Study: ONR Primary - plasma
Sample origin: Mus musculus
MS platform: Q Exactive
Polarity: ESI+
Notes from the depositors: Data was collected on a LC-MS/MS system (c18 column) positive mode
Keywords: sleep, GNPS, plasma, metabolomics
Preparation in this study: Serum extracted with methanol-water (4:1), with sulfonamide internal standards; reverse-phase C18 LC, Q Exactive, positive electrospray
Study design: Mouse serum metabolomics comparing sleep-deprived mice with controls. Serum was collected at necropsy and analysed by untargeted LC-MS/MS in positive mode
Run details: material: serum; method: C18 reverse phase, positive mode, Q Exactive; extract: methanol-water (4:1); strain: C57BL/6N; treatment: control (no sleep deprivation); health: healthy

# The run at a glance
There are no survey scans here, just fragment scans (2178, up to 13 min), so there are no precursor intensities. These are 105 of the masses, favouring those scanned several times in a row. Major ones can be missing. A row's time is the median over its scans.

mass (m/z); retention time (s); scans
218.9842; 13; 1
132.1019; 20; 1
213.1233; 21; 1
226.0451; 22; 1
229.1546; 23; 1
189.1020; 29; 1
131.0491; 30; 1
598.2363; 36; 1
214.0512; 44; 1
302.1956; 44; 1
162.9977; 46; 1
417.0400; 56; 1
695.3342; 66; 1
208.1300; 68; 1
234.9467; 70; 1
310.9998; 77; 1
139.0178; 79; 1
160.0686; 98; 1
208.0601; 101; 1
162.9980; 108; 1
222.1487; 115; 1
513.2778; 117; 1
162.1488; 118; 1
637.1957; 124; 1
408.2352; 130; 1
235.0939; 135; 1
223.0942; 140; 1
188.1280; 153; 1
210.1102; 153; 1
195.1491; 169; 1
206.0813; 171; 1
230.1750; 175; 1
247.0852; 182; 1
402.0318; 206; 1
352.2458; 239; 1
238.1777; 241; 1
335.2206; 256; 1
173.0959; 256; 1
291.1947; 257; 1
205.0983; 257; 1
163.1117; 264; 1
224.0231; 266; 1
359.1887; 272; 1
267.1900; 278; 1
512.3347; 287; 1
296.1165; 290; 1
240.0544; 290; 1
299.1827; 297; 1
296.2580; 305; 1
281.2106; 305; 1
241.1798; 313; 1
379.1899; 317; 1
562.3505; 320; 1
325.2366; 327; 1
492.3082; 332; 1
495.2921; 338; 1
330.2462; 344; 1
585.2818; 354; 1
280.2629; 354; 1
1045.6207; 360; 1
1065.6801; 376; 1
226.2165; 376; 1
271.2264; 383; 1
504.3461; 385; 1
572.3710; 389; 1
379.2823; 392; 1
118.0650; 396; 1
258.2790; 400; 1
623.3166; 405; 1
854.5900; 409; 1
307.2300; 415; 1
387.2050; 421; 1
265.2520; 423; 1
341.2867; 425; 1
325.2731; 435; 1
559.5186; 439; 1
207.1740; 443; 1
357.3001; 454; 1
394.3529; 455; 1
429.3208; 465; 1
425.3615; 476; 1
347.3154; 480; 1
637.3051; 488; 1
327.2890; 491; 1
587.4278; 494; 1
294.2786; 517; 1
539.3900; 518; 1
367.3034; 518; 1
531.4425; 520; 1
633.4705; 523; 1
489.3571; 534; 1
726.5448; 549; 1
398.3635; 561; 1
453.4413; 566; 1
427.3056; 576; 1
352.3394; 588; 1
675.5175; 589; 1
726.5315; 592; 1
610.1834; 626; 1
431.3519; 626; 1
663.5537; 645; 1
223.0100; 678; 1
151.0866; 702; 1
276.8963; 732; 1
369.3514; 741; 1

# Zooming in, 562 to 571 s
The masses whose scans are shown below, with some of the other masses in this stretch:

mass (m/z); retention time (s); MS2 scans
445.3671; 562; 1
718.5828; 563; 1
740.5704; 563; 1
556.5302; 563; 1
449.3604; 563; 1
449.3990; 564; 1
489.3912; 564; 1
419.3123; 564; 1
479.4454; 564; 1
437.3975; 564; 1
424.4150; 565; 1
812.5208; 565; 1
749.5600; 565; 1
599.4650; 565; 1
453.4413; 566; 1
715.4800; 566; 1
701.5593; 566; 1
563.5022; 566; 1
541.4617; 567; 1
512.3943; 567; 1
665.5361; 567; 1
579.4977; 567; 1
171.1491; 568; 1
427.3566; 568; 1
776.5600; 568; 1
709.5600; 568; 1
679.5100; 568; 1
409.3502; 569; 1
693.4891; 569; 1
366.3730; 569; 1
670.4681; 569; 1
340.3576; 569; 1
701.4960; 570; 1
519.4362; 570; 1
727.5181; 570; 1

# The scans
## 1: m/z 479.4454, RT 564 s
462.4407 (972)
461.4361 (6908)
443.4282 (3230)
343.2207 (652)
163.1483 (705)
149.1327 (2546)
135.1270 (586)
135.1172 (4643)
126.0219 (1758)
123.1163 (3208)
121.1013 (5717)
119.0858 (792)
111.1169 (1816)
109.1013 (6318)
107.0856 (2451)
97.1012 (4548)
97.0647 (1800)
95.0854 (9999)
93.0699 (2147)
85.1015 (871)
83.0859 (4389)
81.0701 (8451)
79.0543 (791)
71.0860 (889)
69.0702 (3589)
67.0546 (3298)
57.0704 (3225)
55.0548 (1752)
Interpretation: The ion is C31H59O3+. Confidence 0.99.
Assigned peaks: 55.0548: C4H7+ | 57.0704: C4H9+ | 67.0546: C5H7+ | 69.0702: C5H9+ | 71.0860: C5H11+ | 79.0543: C6H7+ | 81.0701: C6H9+ | 83.0859: C6H11+ | 85.1015: C6H13+ | 93.0699: C7H9+ | 95.0854: C7H11+ | 97.0647: C6H9O+ | 97.1012: C7H13+ | 107.0856: C8H11+ | 109.1013: C8H13+ | 111.1169: C8H15+ | 119.0858: C9H11+ | 121.1013: C9H13+ | 123.1163: C9H15+ | 135.1172: C10H15+ | 149.1327: C11H17+ | 163.1483: C12H19+ | 461.4361: C31H57O2+ loss of H2O

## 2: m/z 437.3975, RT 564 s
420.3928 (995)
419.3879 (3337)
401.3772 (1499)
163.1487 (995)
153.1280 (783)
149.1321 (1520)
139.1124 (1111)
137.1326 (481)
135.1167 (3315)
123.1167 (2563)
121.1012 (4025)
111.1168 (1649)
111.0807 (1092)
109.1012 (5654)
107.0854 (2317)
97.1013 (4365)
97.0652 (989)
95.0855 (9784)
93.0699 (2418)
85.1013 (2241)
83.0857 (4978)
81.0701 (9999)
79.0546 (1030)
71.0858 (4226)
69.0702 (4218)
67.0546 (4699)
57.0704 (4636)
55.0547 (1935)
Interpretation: The ion is C28H53O3+. Confidence 0.97.
Assigned peaks: 55.0547: C4H7+ | 57.0704: C4H9+ | 67.0546: C5H7+ | 69.0702: C5H9+ | 71.0858: C5H11+ | 79.0546: C6H7+ | 81.0701: C6H9+ | 83.0857: C6H11+ | 85.1013: C6H13+ | 93.0699: C7H9+ | 95.0855: C7H11+ | 97.0652: C6H9O+ | 97.1013: C7H13+ | 107.0854: C8H11+ | 109.1012: C8H13+ | 111.0807: C7H11O+ | 111.1168: C8H15+ | 121.1012: C9H13+ | 123.1167: C9H15+ | 135.1167: C10H15+ | 137.1326: C10H17+ | 139.1124: C9H15O+ | 149.1321: C11H17+ | 153.1280: C10H17O+ | 163.1487: C12H19+ | 401.3772: C28H49O+ loss of 2 H2O | 419.3879: C28H51O2+ loss of H2O

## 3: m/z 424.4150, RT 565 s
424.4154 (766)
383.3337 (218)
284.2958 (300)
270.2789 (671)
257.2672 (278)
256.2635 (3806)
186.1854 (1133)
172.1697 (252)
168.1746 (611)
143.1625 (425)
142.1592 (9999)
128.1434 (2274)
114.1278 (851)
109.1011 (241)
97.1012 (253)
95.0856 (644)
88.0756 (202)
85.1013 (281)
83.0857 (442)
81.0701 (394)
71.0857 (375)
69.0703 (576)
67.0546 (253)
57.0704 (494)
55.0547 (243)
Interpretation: Tentative composition C27H54NO2+. Confidence 0.73.
Assigned peaks: 57.0704: C4H9+ | 69.0703: C5H9+ | 83.0857: C6H11+ | 95.0856: C7H11+ | 114.1278: C7H16N+ | 128.1434: C8H18N+ | 142.1592: C9H20N+ | 168.1746: C11H22N+ | 186.1854: C11H24NO+ | 256.2635: C16H34NO+ | 270.2789: C17H36NO+ | 424.4154: C27H54NO2+ precursor

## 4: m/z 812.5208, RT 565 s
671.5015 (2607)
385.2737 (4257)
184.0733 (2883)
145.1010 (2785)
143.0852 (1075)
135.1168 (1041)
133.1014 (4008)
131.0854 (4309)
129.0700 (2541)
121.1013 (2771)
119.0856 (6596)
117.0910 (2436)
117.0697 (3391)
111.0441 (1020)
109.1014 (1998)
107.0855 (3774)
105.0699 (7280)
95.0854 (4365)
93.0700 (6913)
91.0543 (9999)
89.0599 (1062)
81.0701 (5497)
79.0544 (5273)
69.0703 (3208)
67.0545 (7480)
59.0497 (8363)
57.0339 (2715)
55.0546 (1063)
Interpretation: The ion is C47H75NO8P+. Confidence 1.00. Class: Glycerophospholipids.
Assigned peaks: 55.0546: C4H7+ | 57.0339: C3H5O+ | 59.0497: C3H7O+ | 67.0545: C5H7+ | 69.0703: C5H9+ | 79.0544: C6H7+ | 81.0701: C6H9+ | 91.0543: C7H7+ | 93.0700: C7H9+ | 95.0854: C7H11+ | 105.0699: C8H9+ | 107.0855: C8H11+ | 109.1014: C8H13+ | 111.0441: C6H7O2+ | 117.0697: C9H9+ | 117.0910: C6H13O2+ | 119.0856: C9H11+ | 121.1013: C9H13+ | 129.0700: C10H9+ | 131.0854: C10H11+ | 133.1014: C10H13+ | 135.1168: C10H15+ | 143.0852: C11H11+ | 145.1010: C11H13+ | 184.0733: C5H15NO4P+ | 385.2737: C25H37O3+

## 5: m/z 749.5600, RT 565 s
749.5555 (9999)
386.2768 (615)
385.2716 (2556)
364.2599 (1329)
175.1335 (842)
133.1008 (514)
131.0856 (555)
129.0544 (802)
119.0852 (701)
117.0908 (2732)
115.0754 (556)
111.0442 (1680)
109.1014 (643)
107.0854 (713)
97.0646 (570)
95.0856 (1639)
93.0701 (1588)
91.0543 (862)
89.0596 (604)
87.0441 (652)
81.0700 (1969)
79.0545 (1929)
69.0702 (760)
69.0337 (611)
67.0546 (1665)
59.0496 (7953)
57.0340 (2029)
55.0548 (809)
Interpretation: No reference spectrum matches. No confident formula. Fragments with one fitting formula: 133.1008 C10H13+, 131.0856 C10H11+, 119.0852 C9H11+, 115.0754 C6H11O2+, 111.0442 C6H7O2+, 109.1014 C8H13+, 107.0854 C8H11+, 97.0646 C6H9O+, 95.0856 C7H11+, 93.0701 C7H9+, 91.0543 C7H7+, 89.0596 C4H9O2+, 87.0441 C4H7O2+, 81.0700 C6H9+, 79.0545 C6H7+, 69.0702 C5H9+, 69.0337 C4H5O+, 67.0546 C5H7+, 59.0496 C3H7O+, 57.0340 C3H5O+, 55.0548 C4H7+.

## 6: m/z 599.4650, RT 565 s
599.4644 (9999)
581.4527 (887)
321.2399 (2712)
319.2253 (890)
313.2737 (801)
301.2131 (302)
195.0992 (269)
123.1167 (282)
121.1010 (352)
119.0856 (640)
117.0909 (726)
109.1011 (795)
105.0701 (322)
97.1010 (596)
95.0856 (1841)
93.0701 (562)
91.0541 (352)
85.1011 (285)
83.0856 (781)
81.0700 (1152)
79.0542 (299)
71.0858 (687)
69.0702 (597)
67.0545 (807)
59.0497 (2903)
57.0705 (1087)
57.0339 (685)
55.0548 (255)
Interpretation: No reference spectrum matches. Formula candidates: C36H64NaO5+, score 0.23; C33H63N2O7+, score 0.21. Fragments with one fitting formula: 123.1167 C9H15+, 121.1010 C9H13+, 119.0856 C9H11+, 117.0909 C6H13O2+, 109.1011 C8H13+, 105.0701 C8H9+, 97.1010 C7H13+, 95.0856 C7H11+, 93.0701 C7H9+, 91.0541 C7H7+, 85.1011 C6H13+, 83.0856 C6H11+, 81.0700 C6H9+, 79.0542 C6H7+, 71.0858 C5H11+, 69.0702 C5H9+, 67.0545 C5H7+, 59.0497 C3H7O+, 57.0705 C4H9+, 57.0339 C3H5O+, 55.0548 C4H7+.

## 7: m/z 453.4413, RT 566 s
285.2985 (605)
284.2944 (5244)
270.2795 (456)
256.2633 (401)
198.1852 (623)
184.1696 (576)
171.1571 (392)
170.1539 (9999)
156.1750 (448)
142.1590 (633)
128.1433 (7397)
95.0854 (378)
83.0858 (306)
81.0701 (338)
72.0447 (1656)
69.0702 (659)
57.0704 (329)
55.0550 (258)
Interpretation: Likely formula C28H56N2O2 ([M+H]+, ion C28H57N2O2+). Confidence 0.74.
Assigned peaks: 69.0702: C5H9+ | 72.0447: C3H6NO+ | 128.1433: C8H18N+ | 142.1590: C9H20N+ | 156.1750: C10H22N+ | 170.1539: C10H20NO+ | 184.1696: C11H22NO+ | 198.1852: C12H24NO+ | 256.2633: C16H34NO+ | 270.2795: C17H36NO+ | 284.2944: C18H38NO+

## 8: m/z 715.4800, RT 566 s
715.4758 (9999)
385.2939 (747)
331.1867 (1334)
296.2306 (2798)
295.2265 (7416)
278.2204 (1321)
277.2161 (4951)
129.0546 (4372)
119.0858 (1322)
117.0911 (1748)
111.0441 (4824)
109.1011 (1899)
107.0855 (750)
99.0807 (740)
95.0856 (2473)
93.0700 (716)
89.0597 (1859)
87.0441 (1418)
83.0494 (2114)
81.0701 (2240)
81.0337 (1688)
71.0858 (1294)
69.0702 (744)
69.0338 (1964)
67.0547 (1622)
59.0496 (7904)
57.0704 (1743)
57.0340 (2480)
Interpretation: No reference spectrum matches. Formula candidates: C42H67O9+, score 0.17. Fragments with one fitting formula: 129.0546 C6H9O3+, 119.0858 C9H11+, 117.0911 C6H13O2+, 111.0441 C6H7O2+, 109.1011 C8H13+, 107.0855 C8H11+, 99.0807 C6H11O+, 95.0856 C7H11+, 93.0700 C7H9+, 89.0597 C4H9O2+, 87.0441 C4H7O2+, 83.0494 C5H7O+, 81.0701 C6H9+, 81.0337 C5H5O+, 71.0858 C5H11+, 69.0702 C5H9+, 69.0338 C4H5O+, 67.0547 C5H7+, 59.0496 C3H7O+, 57.0704 C4H9+, 57.0340 C3H5O+.

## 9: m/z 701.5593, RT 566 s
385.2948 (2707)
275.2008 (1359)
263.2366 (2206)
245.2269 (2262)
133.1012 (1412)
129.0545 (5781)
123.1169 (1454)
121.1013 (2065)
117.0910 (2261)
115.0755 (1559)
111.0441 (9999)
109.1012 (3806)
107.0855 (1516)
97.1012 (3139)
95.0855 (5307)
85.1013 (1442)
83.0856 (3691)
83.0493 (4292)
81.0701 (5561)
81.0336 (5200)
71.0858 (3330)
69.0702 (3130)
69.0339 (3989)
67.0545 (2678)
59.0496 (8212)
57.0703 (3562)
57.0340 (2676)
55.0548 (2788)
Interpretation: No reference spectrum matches. Formula candidates: C39H78N2O6P+, score 0.70. If right, neutral C39H77N2O6P, [M+H]+. If C39H78N2O6P+: peaks explained: 275.2008 C18H27O2+, 263.2366 C18H31O+, 245.2269 C18H29+, 133.1012 C10H13+, 129.0545 C6H9O3+, 123.1169 C9H15+, 121.1013 C9H13+, 117.0910 C6H13O2+, 115.0755 C6H11O2+, 111.0441 C6H7O2+, 109.1012 C8H13+, 107.0855 C8H11+, 97.1012 C7H13+, 95.0855 C7H11+, 85.1013 C6H13+, 83.0856 C6H11+, 83.0493 C5H7O+, 81.0701 C6H9+, 81.0336 C5H5O+, 71.0858 C5H11+, 69.0702 C5H9+, 69.0339 C4H5O+, 67.0545 C5H7+, 59.0496 C3H7O+, 57.0703 C4H9+, 57.0340 C3H5O+, 55.0548 C4H7+.

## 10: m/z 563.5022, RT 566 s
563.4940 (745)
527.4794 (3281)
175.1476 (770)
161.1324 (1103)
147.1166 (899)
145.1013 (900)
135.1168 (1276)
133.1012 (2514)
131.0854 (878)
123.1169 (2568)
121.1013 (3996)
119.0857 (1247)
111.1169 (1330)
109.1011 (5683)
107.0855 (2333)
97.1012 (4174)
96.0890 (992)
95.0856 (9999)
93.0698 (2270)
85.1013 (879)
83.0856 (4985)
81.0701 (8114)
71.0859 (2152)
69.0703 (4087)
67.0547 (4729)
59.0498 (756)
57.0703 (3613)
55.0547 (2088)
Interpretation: Tentative composition C36H67O4+. Confidence 0.90.
Assigned peaks: 55.0547: C4H7+ | 57.0703: C4H9+ | 59.0498: C3H7O+ | 67.0547: C5H7+ | 69.0703: C5H9+ | 71.0859: C5H11+ | 81.0701: C6H9+ | 83.0856: C6H11+ | 85.1013: C6H13+ | 93.0698: C7H9+ | 95.0856: C7H11+ | 97.1012: C7H13+ | 107.0855: C8H11+ | 109.1011: C8H13+ | 111.1169: C8H15+ | 119.0857: C9H11+ | 121.1013: C9H13+ | 123.1169: C9H15+ | 131.0854: C10H11+ | 133.1012: C10H13+ | 135.1168: C10H15+ | 145.1013: C11H13+ | 147.1166: C11H15+ | 161.1324: C12H17+ | 175.1476: C13H19+

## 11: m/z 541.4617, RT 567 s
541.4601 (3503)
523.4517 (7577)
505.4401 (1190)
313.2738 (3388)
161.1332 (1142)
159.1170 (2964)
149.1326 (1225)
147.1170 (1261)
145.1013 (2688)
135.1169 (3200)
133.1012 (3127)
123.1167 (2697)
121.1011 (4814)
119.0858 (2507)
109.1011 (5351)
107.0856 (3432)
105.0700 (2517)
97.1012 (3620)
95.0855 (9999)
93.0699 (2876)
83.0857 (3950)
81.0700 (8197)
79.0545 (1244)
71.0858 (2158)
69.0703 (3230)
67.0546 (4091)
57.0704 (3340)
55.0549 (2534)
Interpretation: The ion is C36H61O3+. Confidence 0.99.
Assigned peaks: 55.0549: C4H7+ | 57.0704: C4H9+ | 67.0546: C5H7+ | 69.0703: C5H9+ | 71.0858: C5H11+ | 79.0545: C6H7+ | 81.0700: C6H9+ | 83.0857: C6H11+ | 93.0699: C7H9+ | 95.0855: C7H11+ | 97.1012: C7H13+ | 105.0700: C8H9+ | 107.0856: C8H11+ | 109.1011: C8H13+ | 119.0858: C9H11+ | 121.1011: C9H13+ | 123.1167: C9H15+ | 133.1012: C10H13+ | 135.1169: C10H15+ | 145.1013: C11H13+ | 147.1170: C11H15+ | 149.1326: C11H17+ | 159.1170: C12H15+ | 161.1332: C12H17+ | 313.2738: C19H37O3+ | 505.4401: C36H57O+ loss of 2 H2O | 523.4517: C36H59O2+ loss of H2O | 541.4601: C36H61O3+ precursor

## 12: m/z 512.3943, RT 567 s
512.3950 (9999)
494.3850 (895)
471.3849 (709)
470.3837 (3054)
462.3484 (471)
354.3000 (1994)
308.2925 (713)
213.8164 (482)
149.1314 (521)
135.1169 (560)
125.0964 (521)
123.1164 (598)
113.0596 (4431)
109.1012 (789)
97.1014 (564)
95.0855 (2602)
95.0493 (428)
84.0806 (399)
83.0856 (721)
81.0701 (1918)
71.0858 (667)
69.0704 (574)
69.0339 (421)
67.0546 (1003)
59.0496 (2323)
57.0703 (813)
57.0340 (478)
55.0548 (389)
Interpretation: The ion is C29H54NO6+. Confidence 0.93.
Assigned peaks: 55.0548: C4H7+ | 57.0340: C3H5O+ | 57.0703: C4H9+ | 59.0496: C3H7O+ | 67.0546: C5H7+ | 69.0339: C4H5O+ | 69.0704: C5H9+ | 71.0858: C5H11+ | 81.0701: C6H9+ | 83.0856: C6H11+ | 84.0806: C5H10N+ | 95.0493: C6H7O+ | 95.0855: C7H11+ | 97.1014: C7H13+ | 109.1012: C8H13+ | 113.0596: C6H9O2+ | 123.1164: C9H15+ | 125.0964: C8H13O+ | 135.1169: C10H15+ | 354.3000: C21H40NO3+ | 470.3837: C27H52NO5+ loss of C2H2O | 494.3850: C29H52NO5+ loss of H2O | 512.3950: C29H54NO6+ precursor

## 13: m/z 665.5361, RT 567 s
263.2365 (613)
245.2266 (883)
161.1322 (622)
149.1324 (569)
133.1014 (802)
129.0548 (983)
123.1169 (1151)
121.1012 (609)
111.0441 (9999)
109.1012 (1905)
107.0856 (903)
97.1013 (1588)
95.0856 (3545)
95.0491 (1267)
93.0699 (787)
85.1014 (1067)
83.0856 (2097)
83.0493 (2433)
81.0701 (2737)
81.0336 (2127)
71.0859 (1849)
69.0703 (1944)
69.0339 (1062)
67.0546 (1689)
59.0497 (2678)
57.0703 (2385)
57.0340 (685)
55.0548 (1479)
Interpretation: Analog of DG 36:2; mass difference +43.9898, +CO2. That gives C40H72O7 ([M+H]+). The formula is firmer than the structure.
Assigned peaks: 55.0548: C4H7+ | 57.0340: C3H5O+ | 57.0703: C4H9+ | 67.0546: C5H7+ | 69.0703: C5H9+ | 71.0859: C5H11+ | 81.0701: C6H9+ | 83.0493: C5H7O+ | 83.0856: C6H11+ | 85.1014: C6H13+ | 93.0699: C7H9+ | 95.0856: C7H11+ | 97.1013: C7H13+ | 107.0856: C8H11+ | 109.1012: C8H13+ | 111.0441: C6H7O2+ | 121.1012: C9H13+ | 123.1169: C9H15+ | 129.0548: C6H9O3+ | 133.1014: C10H13+ | 149.1324: C11H17+ | 161.1322: C12H17+

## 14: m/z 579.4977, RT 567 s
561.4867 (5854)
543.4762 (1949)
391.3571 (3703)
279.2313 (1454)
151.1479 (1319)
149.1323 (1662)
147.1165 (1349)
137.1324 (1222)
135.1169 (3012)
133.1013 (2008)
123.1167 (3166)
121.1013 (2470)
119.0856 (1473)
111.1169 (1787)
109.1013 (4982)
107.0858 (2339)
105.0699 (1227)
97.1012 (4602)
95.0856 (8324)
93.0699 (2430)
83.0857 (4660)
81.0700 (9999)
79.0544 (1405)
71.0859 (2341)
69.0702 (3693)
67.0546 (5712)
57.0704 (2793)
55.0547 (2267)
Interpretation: The ion is C36H67O5+. Confidence 0.96.
Assigned peaks: 55.0547: C4H7+ | 57.0704: C4H9+ | 67.0546: C5H7+ | 69.0702: C5H9+ | 71.0859: C5H11+ | 79.0544: C6H7+ | 81.0700: C6H9+ | 83.0857: C6H11+ | 93.0699: C7H9+ | 95.0856: C7H11+ | 97.1012: C7H13+ | 105.0699: C8H9+ | 107.0858: C8H11+ | 109.1013: C8H13+ | 111.1169: C8H15+ | 119.0856: C9H11+ | 121.1013: C9H13+ | 123.1167: C9H15+ | 133.1013: C10H13+ | 135.1169: C10H15+ | 137.1324: C10H17+ | 147.1165: C11H15+ | 149.1323: C11H17+ | 151.1479: C11H19+ | 279.2313: C18H31O2+ | 391.3571: C26H47O2+ | 543.4762: C36H63O3+ loss of 2 H2O | 561.4867: C36H65O4+ loss of H2O

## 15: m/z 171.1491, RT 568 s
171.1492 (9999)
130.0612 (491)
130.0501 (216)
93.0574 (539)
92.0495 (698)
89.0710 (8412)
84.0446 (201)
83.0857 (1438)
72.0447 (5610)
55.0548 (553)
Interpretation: Likely formula C9H18N2O ([M+H]+, ion C9H19N2O+). Confidence 0.89.
Possible structures for C9H18N2O [M+H]+ (probability): 0.28 3-Cyclohexyl-1,1-dimethylurea, CN(C)C(=O)NC1CCCCC1 | 0.72 other
Assigned peaks: 55.0548: C4H7+ | 72.0447: C3H6NO+ loss of C6H13N | 83.0857: C6H11+ loss of C3H8N2O | 89.0710: C3H9N2O+ loss of C6H10 | 92.0495: C6H6N+ | 171.1492: C9H19N2O+ precursor

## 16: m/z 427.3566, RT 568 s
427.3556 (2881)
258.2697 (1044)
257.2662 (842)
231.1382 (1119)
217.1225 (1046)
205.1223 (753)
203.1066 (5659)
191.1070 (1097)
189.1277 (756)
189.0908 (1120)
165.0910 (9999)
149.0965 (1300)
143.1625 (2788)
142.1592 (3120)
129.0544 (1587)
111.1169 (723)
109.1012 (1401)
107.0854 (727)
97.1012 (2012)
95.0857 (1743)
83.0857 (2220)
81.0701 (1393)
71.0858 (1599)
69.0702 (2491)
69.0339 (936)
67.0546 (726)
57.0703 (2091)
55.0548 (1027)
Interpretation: The ion is C29H47O2+. Confidence 0.98. Class: Prenol lipids.
Assigned peaks: 55.0548: C4H7+ | 57.0703: C4H9+ | 67.0546: C5H7+ | 69.0339: C4H5O+ | 69.0702: C5H9+ | 71.0858: C5H11+ | 81.0701: C6H9+ | 83.0857: C6H11+ | 95.0857: C7H11+ | 97.1012: C7H13+ | 107.0854: C8H11+ | 109.1012: C8H13+ | 111.1169: C8H15+ | 149.0965: C10H13O+ | 165.0910: C10H13O2+ | 189.0908: C12H13O2+ | 189.1277: C13H17O+ | 191.1070: C12H15O2+ | 203.1066: C13H15O2+ | 205.1223: C13H17O2+ | 217.1225: C14H17O2+ | 231.1382: C15H19O2+ | 427.3556: C29H47O2+ precursor

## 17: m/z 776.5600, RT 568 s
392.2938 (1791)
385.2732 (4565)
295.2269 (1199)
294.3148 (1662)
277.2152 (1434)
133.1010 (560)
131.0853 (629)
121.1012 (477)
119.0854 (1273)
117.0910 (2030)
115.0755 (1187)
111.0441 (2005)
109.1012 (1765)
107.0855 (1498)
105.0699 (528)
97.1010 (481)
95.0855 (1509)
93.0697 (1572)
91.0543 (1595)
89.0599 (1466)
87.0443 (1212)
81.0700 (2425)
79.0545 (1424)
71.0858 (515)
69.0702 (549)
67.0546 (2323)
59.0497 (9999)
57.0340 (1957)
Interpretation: The ion is C45H79NO7P+. Confidence 0.99. Class: Glycerophospholipids.
Assigned peaks: 57.0340: C3H5O+ | 59.0497: C3H7O+ | 67.0546: C5H7+ | 69.0702: C5H9+ | 71.0858: C5H11+ | 79.0545: C6H7+ | 81.0700: C6H9+ | 87.0443: C4H7O2+ | 91.0543: C7H7+ | 93.0697: C7H9+ | 95.0855: C7H11+ | 97.1010: C7H13+ | 105.0699: C8H9+ | 107.0855: C8H11+ | 109.1012: C8H13+ | 111.0441: C6H7O2+ | 115.0755: C6H11O2+ | 117.0910: C6H13O2+ | 119.0854: C9H11+ | 121.1012: C9H13+ | 131.0853: C10H11+ | 133.1010: C10H13+ | 277.2152: C18H29O2+ | 294.3148: C20H40N+ | 295.2269: C18H31O3+

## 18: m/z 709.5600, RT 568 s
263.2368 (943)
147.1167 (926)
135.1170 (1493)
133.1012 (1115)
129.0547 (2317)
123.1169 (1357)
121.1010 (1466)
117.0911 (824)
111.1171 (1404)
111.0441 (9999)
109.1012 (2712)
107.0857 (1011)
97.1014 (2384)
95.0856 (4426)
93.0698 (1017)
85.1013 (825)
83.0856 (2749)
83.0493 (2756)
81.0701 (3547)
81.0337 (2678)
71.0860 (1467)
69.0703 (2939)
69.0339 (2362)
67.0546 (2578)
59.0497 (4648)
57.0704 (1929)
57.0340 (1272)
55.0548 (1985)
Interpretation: Tentative composition C42H77O8+. Confidence 0.70.
Assigned peaks: 55.0548: C4H7+ | 57.0340: C3H5O+ | 57.0704: C4H9+ | 59.0497: C3H7O+ | 67.0546: C5H7+ | 69.0339: C4H5O+ | 69.0703: C5H9+ | 71.0860: C5H11+ | 81.0337: C5H5O+ | 81.0701: C6H9+ | 83.0493: C5H7O+ | 83.0856: C6H11+ | 85.1013: C6H13+ | 93.0698: C7H9+ | 95.0856: C7H11+ | 97.1014: C7H13+ | 107.0857: C8H11+ | 109.1012: C8H13+ | 111.0441: C6H7O2+ | 111.1171: C8H15+ | 117.0911: C6H13O2+ | 121.1010: C9H13+ | 123.1169: C9H15+ | 129.0547: C6H9O3+ | 133.1012: C10H13+ | 135.1170: C10H15+ | 147.1167: C11H15+ | 263.2368: C18H31O+

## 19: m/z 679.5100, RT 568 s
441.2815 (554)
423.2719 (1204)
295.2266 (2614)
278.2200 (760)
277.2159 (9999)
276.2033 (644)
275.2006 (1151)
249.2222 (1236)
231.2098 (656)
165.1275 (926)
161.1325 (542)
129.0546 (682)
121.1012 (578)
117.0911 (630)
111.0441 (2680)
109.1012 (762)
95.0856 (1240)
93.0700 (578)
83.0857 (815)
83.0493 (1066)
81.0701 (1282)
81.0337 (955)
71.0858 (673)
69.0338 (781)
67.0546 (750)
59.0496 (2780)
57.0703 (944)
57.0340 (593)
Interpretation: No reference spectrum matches. Formula candidates: C35H71N2O10+, score 0.46; C47H67O3+, score 0.13. Fragments with one fitting formula: 165.1275 C11H17O+, 161.1325 C12H17+, 129.0546 C6H9O3+, 121.1012 C9H13+, 117.0911 C6H13O2+, 111.0441 C6H7O2+, 109.1012 C8H13+, 95.0856 C7H11+, 93.0700 C7H9+, 83.0857 C6H11+, 83.0493 C5H7O+, 81.0701 C6H9+, 81.0337 C5H5O+, 71.0858 C5H11+, 69.0338 C4H5O+, 67.0546 C5H7+, 59.0496 C3H7O+, 57.0703 C4H9+, 57.0340 C3H5O+.

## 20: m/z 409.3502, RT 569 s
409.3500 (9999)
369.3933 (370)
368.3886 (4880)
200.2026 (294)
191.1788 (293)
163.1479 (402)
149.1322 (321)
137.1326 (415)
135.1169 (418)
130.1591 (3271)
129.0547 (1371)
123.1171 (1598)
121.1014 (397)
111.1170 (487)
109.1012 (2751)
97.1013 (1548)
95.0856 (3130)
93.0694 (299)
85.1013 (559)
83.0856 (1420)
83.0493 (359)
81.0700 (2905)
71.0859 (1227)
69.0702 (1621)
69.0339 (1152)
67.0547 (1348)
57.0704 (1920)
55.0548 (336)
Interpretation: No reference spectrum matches. No confident formula. Fragments with one fitting formula: 163.1479 C12H19+, 149.1322 C11H17+, 137.1326 C10H17+, 135.1169 C10H15+, 130.1591 C8H20N+, 129.0547 C6H9O3+, 123.1171 C9H15+, 121.1014 C9H13+, 111.1170 C8H15+, 109.1012 C8H13+, 97.1013 C7H13+, 95.0856 C7H11+, 93.0694 C7H9+, 85.1013 C6H13+, 83.0856 C6H11+, 83.0493 C5H7O+, 81.0700 C6H9+, 71.0859 C5H11+, 69.0702 C5H9+, 69.0339 C4H5O+, 67.0547 C5H7+, 57.0704 C4H9+, 55.0548 C4H7+.

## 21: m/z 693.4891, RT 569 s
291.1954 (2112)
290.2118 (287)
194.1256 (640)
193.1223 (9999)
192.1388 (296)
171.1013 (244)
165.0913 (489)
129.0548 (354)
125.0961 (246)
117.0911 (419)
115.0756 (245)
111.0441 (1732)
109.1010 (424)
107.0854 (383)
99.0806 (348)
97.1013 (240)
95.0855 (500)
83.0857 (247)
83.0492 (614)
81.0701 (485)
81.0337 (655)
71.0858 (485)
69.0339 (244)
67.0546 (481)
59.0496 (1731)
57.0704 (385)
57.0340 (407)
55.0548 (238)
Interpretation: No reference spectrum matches. Formula candidates: C35H69N2O11+, score 0.35; C47H65O4+, score 0.15. Fragments with one fitting formula: 111.0441 C6H7O2+, 83.0492 C5H7O+, 81.0337 C5H5O+, 59.0496 C3H7O+.

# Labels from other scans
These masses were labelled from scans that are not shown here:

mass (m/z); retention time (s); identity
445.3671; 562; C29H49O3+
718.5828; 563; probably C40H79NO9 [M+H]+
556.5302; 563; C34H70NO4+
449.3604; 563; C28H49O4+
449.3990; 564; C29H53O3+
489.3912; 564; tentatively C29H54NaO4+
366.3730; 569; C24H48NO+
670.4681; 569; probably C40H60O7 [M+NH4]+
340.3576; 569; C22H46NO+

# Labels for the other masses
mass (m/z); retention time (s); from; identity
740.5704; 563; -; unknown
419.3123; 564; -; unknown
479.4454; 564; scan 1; C31H59O3+
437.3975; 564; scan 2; C28H53O3+
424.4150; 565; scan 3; tentatively C27H54NO2+
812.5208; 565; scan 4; C47H75NO8P+
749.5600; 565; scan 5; unknown
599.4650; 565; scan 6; unknown
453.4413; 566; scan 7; probably C28H56N2O2 [M+H]+
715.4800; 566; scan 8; unknown
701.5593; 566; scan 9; unknown
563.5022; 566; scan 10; tentatively C36H67O4+
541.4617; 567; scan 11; C36H61O3+
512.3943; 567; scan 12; C29H54NO6+
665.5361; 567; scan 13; probably C40H72O7 [M+H]+
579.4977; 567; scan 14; C36H67O5+
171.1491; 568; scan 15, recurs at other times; probably C9H18N2O [M+H]+ (perhaps background, or a peak's tail)
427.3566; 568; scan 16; C29H47O2+
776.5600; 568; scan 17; C45H79NO7P+
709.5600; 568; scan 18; tentatively C42H77O8+
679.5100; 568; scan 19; unknown
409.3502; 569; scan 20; unknown
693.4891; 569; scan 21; unknown
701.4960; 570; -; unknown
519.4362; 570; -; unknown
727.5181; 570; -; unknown